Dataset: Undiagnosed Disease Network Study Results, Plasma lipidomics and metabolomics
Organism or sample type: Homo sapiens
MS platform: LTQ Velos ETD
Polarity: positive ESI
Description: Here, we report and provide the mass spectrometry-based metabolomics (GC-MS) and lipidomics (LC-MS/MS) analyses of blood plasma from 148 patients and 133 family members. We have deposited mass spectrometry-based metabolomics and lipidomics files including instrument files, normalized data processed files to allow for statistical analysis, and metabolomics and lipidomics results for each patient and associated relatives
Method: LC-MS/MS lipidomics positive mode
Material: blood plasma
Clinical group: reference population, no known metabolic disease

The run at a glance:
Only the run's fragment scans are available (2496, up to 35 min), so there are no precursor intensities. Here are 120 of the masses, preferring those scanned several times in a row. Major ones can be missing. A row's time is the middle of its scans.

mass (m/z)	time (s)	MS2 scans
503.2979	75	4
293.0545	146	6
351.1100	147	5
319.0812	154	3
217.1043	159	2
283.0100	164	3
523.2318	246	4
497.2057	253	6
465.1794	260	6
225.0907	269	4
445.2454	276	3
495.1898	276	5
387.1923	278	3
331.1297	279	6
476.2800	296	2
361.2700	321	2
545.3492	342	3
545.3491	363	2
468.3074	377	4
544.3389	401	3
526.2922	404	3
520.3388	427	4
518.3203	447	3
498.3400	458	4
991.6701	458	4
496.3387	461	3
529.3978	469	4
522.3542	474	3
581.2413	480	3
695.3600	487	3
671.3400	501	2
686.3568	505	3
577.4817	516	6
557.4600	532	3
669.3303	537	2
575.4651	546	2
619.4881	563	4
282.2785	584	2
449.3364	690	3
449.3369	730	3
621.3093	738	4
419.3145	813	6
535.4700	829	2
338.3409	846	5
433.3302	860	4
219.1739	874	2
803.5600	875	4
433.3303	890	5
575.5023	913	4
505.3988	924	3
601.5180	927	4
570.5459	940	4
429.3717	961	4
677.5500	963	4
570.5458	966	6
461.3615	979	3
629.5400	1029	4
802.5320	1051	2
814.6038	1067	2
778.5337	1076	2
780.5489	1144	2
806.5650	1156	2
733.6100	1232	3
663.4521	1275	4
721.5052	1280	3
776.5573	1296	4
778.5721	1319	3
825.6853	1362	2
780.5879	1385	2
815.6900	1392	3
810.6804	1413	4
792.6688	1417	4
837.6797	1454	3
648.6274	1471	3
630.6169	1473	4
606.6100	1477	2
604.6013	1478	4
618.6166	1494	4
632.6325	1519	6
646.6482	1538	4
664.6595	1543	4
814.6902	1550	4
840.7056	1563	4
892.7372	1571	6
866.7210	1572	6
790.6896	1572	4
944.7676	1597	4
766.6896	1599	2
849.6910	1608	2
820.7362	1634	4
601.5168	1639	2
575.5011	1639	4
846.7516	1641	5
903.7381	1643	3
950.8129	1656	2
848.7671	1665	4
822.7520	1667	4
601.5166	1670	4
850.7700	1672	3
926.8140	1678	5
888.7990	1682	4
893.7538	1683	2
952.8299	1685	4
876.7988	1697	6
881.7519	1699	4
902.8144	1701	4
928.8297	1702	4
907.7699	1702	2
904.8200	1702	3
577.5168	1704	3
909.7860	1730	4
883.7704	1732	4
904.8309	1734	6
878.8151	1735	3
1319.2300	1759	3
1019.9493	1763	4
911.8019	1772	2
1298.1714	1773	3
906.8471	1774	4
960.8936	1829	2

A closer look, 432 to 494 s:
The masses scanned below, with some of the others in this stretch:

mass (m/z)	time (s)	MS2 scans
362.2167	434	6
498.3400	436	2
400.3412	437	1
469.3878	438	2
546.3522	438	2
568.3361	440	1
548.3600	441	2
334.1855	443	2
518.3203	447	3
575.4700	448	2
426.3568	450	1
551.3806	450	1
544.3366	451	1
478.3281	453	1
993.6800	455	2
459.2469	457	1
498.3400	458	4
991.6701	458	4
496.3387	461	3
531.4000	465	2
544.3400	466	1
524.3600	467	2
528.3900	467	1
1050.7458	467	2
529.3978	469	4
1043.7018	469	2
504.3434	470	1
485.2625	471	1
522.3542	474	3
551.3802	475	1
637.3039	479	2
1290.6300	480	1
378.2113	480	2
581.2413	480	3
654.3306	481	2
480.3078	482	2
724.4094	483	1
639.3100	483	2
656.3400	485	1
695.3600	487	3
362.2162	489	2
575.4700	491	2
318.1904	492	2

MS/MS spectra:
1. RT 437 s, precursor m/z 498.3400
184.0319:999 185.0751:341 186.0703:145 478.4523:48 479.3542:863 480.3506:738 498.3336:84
Ion formula probably C27H48NO7+. This scan alone may not settle the call. Some main peaks are unassigned, so the spectrum may be mixed.

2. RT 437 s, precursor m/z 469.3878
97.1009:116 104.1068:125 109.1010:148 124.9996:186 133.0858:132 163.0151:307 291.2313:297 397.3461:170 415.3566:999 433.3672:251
Ion formula probably C28H53O5+. Estimated probability 0.71.
Peak assignments:
433.3672 = C28H49O3+ (2 H2O lost)
415.3566 = C28H47O2+ (3 H2O lost)
397.3461 = C28H45O+
109.1010 = C8H13+
97.1009 = C7H13+

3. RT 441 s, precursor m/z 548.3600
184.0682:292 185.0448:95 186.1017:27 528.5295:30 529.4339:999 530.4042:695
Ion formula probably C28H53NO7P+. What was isolated is the M+2 isotope of that ion.

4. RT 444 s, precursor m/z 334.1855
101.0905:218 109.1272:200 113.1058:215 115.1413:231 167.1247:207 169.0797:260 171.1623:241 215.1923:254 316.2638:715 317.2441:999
Composition C15H28NO7+; not identified further. This scan alone may not settle the call.

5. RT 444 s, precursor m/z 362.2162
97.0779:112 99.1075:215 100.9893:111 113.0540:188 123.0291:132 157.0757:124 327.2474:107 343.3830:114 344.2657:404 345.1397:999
Composition C17H32NO7+; not identified further. This scan alone may not settle the call.

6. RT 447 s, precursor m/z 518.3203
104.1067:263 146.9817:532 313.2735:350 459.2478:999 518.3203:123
A weak lead: LPC 16:0, C24H50NO7P, [M+Na]+. Estimated probability 0.64.
Peak assignments:
518.3203 = precursor
459.2478 = C21H41NaO7P+ (C3H9N lost)
313.2735 = C19H37O3+
146.9817 = C2H5NaO4P+
104.1067 = C5H14NO+

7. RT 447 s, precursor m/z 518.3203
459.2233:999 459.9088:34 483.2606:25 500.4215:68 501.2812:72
Ion formula probably C24H50NNaO7P+. Some main peaks are unassigned, so the spectrum may be mixed.

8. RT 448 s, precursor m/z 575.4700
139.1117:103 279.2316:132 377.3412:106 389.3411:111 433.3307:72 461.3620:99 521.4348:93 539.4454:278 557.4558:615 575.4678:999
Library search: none. Formula: undetermined. Fragments with one fitting formula: 139.1117 C9H15O+.

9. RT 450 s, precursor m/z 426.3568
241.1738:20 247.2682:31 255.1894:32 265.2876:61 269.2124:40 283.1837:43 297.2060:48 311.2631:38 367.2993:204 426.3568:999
Ion formula probably C25H48NO4+. This scan alone may not settle the call.

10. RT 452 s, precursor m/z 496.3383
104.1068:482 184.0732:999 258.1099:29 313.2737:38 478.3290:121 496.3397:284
LPC 16:0, C24H50NO7P, [M+H]+; lysophosphatidylcholine by its class-specific fragments.
Peak assignments:
496.3397 = precursor
478.3290 = C24H49NO6P+ (H2O lost)
184.0732 = C5H15NO4P+
104.1068 = C5H14NO+

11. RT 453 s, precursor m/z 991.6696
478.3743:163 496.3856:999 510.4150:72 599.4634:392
Appears at about the same time as scan 10, and the two masses fit one molecule, C24H50NO7P, as [M+H]+ there and [2M+H]+ here. That would make the ion C48H101N2O14P2+.
Peak assignments:
510.4150 = C30H56NO5+
478.3743 = C25H52NO7+

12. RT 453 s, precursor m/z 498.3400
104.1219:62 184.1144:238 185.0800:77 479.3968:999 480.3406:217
Ion formula probably C27H48NO7+. This scan alone may not settle the call. Some main peaks are unassigned, so the spectrum may be mixed.

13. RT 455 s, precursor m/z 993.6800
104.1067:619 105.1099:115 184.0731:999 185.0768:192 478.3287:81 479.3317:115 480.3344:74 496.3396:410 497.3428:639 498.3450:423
Ion formula probably C48H101N2O14P2+. What was isolated is the M+2 isotope of that ion. Estimated probability 0.64.

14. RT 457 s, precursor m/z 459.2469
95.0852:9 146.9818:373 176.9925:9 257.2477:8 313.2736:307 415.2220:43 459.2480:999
[M+Na]+ of C21H41O7P; a weak lead is C=COP(=O)(O)OCC(O)COC(=O)CCCCCCCCCCCCCCC or something close to it. Estimated probability 0.51. Class: Glycerophospholipids.
Possible structures for C21H41O7P [M+Na]+ (probability):
C=COP(=O)(O)OCC(O)COC(=O)CCCCCCCCCCCCCCC 25%
CCCCCCCCCCCCCCCC(=O)OCC(O)COP1(=O)OCCO1 (in silico) 10%
other 65%
Peak assignments:
459.2480 = precursor
313.2736 = C19H37O3+ (C2H4NaO4P lost)
146.9818 = C2H5NaO4P+

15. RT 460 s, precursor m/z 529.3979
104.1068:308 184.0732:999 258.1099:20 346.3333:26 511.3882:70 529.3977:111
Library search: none. Tentative formulas, best first: C32H53N2O4+ 0.79; C25H58N2O7P+ 0.19. If C32H53N2O4+: assigned product ions: 511.3882 C32H51N2O3+, 104.1068 C5H14NO+.

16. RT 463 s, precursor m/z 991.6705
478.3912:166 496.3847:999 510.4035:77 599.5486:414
Appears at about the same time as scan 10, and the two masses fit one molecule, C24H50NO7P, as [M+H]+ there and [2M+H]+ here. That would make the ion C48H101N2O14P2+.
Peak assignments:
496.3847 = C25H54NO8+

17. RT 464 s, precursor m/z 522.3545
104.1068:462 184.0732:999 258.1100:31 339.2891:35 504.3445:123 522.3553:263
lysophosphatidylcholine; LPC 18:1; C26H52NO7P; [M+H]+.
Peak assignments:
522.3553 = precursor
504.3445 = C26H51NO6P+ (H2O lost)
184.0732 = C5H15NO4P+
104.1068 = C5H14NO+

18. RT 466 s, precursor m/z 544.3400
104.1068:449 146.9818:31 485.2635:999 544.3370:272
Probably LPC 20:4, C28H50NO7P, as [M+H]+. Estimated probability 0.87.
Peak assignments:
544.3370 = precursor
485.2635 = C25H42O7P+ (C3H9N lost)
104.1068 = C5H14NO+

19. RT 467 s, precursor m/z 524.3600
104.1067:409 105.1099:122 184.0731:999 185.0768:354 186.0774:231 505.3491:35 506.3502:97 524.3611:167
Ion formula probably C26H53NO7P+. What was isolated is the M+2 isotope of that ion. Estimated probability 0.84.

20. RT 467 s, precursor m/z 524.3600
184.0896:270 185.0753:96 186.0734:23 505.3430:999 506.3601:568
Ion formula probably C26H53NO7P+. What was isolated is the M+2 isotope of that ion.

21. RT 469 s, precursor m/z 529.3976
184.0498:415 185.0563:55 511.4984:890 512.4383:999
Ion formula probably C32H53N2O4+. This scan alone may not settle the call. Some main peaks are unassigned, so the spectrum may be mixed.

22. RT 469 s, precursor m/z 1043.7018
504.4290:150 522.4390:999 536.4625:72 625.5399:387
Appears at about the same time as scan 17, and together they fit one molecule, C26H52NO7P, as [M+H]+ there and [2M+H]+ here. The ion is then C52H105N2O14P2+.

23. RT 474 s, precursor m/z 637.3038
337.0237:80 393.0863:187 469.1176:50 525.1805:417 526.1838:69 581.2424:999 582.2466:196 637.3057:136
Ion formula probably C33H51O8P2+. Estimated probability 0.58.
Possible structures for C33H50O8P2 [M+H]+ (probability):
CC(C)(C)c1ccc(OP2(=O)OCC3(CO2)COP(=O)(Oc2ccc(C(C)(C)C)cc2C(C)(C)C)OC3)c(C(C)(C)C)c1 47%
other 53%
Peak assignments:
637.3057 = precursor
581.2424 = C29H43O8P2+ (C4H8 lost)
525.1805 = C25H35O8P2+ (C8H16 lost)
469.1176 = C21H27O8P2+ (C12H24 lost)
393.0863 = C15H23O8P2+
337.0237 = C11H15O8P2+

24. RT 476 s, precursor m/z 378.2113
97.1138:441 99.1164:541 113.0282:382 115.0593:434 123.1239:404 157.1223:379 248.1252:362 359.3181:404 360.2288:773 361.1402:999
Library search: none. Formula: undetermined. Fragments with one fitting formula: 157.1223 C9H17O2+, 99.1164 C7H15+.

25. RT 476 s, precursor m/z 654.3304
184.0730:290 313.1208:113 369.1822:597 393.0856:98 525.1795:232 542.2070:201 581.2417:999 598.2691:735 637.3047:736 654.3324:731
Ion formula probably C33H54NO8P2+. This scan alone may not settle the call. Estimated probability 0.79.
Peak assignments:
654.3324 = precursor
637.3047 = C33H51O8P2+ (NH3 lost)
598.2691 = C29H46NO8P2+ (C4H8 lost)
581.2417 = C29H43O8P2+ (C4H11N lost)
542.2070 = C25H38NO8P2+ (C8H16 lost)
525.1795 = C25H35O8P2+ (C8H19N lost)
393.0856 = C15H23O8P2+
369.1822 = C19H30O5P+
184.0730 = C5H15NO4P+

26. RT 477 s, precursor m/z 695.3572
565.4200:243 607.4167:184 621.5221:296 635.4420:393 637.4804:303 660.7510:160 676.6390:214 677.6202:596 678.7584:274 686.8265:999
Ion formula probably C35H57N2O8P2+. Another ion of the same compound would help confirm this. Some main peaks are unassigned, so the spectrum may be mixed.

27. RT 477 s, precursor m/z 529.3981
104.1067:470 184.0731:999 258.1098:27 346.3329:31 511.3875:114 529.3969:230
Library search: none. Tentative formulas, best first: C32H53N2O4+ 0.82; C25H58N2O7P+ 0.15. The first would be C32H52N2O4 as [M+H]+. If C32H53N2O4+: peaks explained: 511.3875 C32H51N2O3+, 104.1067 C5H14NO+. Neutral losses: H2O to 511.3875.

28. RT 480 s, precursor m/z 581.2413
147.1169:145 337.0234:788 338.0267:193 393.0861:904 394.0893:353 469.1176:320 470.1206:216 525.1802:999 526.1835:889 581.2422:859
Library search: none. Formula: undetermined. Neutral losses: C4H8 to 525.1802. Fragments with one fitting formula: 147.1169 C11H15+.

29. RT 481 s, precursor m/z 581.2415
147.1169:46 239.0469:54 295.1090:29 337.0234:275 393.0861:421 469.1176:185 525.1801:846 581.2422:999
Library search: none. Tentative formulas, best first: C29H43O8P2+ 0.18. Neutral losses: C4H8 to 525.1801. Fragments with one fitting formula: 147.1169 C11H15+.

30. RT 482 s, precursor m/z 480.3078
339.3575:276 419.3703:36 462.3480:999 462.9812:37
Ion formula probably C23H47NO7P+. This scan alone may not settle the call. Some main peaks are unassigned, so the spectrum may be mixed.

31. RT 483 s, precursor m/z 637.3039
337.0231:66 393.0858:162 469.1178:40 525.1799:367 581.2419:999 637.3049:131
Ion formula probably C33H51O8P2+. Another ion of the same compound would help confirm this. Estimated probability 0.67.
Peak assignments:
637.3049 = precursor
581.2419 = C29H43O8P2+ (C4H8 lost)
525.1799 = C25H35O8P2+ (C8H16 lost)
469.1178 = C21H27O8P2+ (C12H24 lost)
393.0858 = C15H23O8P2+
337.0231 = C11H15O8P2+

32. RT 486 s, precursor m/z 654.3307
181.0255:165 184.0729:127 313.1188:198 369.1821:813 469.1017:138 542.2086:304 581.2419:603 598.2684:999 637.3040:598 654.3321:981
Ion formula probably C33H54NO8P2+. This scan alone may not settle the call. Estimated probability 0.78.
Peak assignments:
654.3321 = precursor
637.3040 = C33H51O8P2+ (NH3 lost)
598.2684 = C29H46NO8P2+ (C4H8 lost)
581.2419 = C29H43O8P2+ (C4H11N lost)
369.1821 = C19H30O5P+
313.1188 = C15H22O5P+
184.0729 = C5H15NO4P+
181.0255 = C5H10O5P+

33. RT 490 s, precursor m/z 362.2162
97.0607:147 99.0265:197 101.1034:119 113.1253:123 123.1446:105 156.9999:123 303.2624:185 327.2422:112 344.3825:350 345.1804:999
Composition C17H32NO7+; not identified further. This scan alone may not settle the call.

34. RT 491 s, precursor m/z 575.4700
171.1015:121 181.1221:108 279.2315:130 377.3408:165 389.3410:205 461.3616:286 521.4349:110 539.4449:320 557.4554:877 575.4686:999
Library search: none. Formula: undetermined. Fragments with one fitting formula: 171.1015 C9H15O3+.

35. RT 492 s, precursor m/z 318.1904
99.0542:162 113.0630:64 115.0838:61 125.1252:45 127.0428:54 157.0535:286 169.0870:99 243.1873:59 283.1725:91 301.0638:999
Composition C15H28NO6+; not identified further. This scan alone may not settle the call. Some main peaks are unassigned, so the spectrum may be mixed.

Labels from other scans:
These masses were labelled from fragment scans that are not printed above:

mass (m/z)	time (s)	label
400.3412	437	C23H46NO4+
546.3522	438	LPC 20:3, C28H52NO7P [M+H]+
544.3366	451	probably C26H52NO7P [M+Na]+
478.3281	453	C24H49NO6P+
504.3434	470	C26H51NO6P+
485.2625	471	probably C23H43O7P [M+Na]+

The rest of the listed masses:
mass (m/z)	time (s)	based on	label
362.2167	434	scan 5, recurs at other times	probably C17H32NO7+ (perhaps background, or a peak's tail)
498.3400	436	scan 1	tentatively C27H48NO7+ (the spectrum may be mixed)
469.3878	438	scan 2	tentatively C28H53O5+
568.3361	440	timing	probably [M+Na]+ of the molecule that gives 546.3522 (LPC 20:3)
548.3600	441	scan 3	perhaps an isotope peak of C28H53NO7P+
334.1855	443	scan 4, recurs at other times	probably C15H28NO7+ (perhaps background, or a peak's tail)
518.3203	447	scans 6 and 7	tentatively LPC 16:0, C24H50NO7P [M+Na]+
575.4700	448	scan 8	unknown
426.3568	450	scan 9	tentatively C25H48NO4+
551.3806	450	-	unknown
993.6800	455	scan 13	perhaps an isotope peak of C48H101N2O14P2+
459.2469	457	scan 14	tentatively C=COP(=O)(O)OCC(O)COC(=O)CCCCCCCCCCCCCCC or an isomer, C21H41O7P [M+Na]+
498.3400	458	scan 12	tentatively C27H48NO7+ (the spectrum may be mixed)
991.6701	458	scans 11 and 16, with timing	probably [2M+H]+ of the molecule that gives 496.3387 (LPC 16:0)
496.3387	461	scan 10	LPC 16:0, C24H50NO7P [M+H]+
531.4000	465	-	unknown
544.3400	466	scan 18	likely LPC 20:4, C28H50NO7P [M+H]+
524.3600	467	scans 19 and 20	perhaps an isotope peak of C26H53NO7P+
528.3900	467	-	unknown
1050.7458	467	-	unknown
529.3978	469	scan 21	tentatively C32H53N2O4+ (the spectrum may be mixed)
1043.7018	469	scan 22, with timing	probably [2M+H]+ of the molecule that gives 522.3542 (LPC 18:1)
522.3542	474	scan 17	LPC 18:1, C26H52NO7P [M+H]+
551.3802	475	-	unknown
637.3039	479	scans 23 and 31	tentatively C33H51O8P2+
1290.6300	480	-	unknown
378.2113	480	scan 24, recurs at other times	unknown (perhaps background, or a peak's tail)
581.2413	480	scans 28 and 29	unknown
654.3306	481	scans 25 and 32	tentatively C33H54NO8P2+
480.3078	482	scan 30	tentatively C23H47NO7P+ (the spectrum may be mixed)
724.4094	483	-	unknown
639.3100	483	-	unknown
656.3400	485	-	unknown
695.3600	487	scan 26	tentatively C35H57N2O8P2+ (the spectrum may be mixed)
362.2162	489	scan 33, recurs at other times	probably C17H32NO7+ (perhaps background, or a peak's tail)
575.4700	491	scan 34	unknown
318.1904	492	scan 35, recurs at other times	probably C15H28NO6+ (the spectrum may be mixed) (perhaps background, or a peak's tail)

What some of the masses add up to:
- At 438 s, 2 masses probably come from one molecule, LPC 20:3 (C28H52NO7P): 546.3522 [M+H]+ and 568.3361 [M+Na]+.
- At 461 s, 2 masses probably come from one molecule, LPC 16:0 (C24H50NO7P): 496.3387 [M+H]+ and 991.6701 [2M+H]+.
- At 474 s, 2 masses probably come from one molecule, LPC 18:1 (C26H52NO7P): 522.3542 [M+H]+ and 1043.7018 [2M+H]+.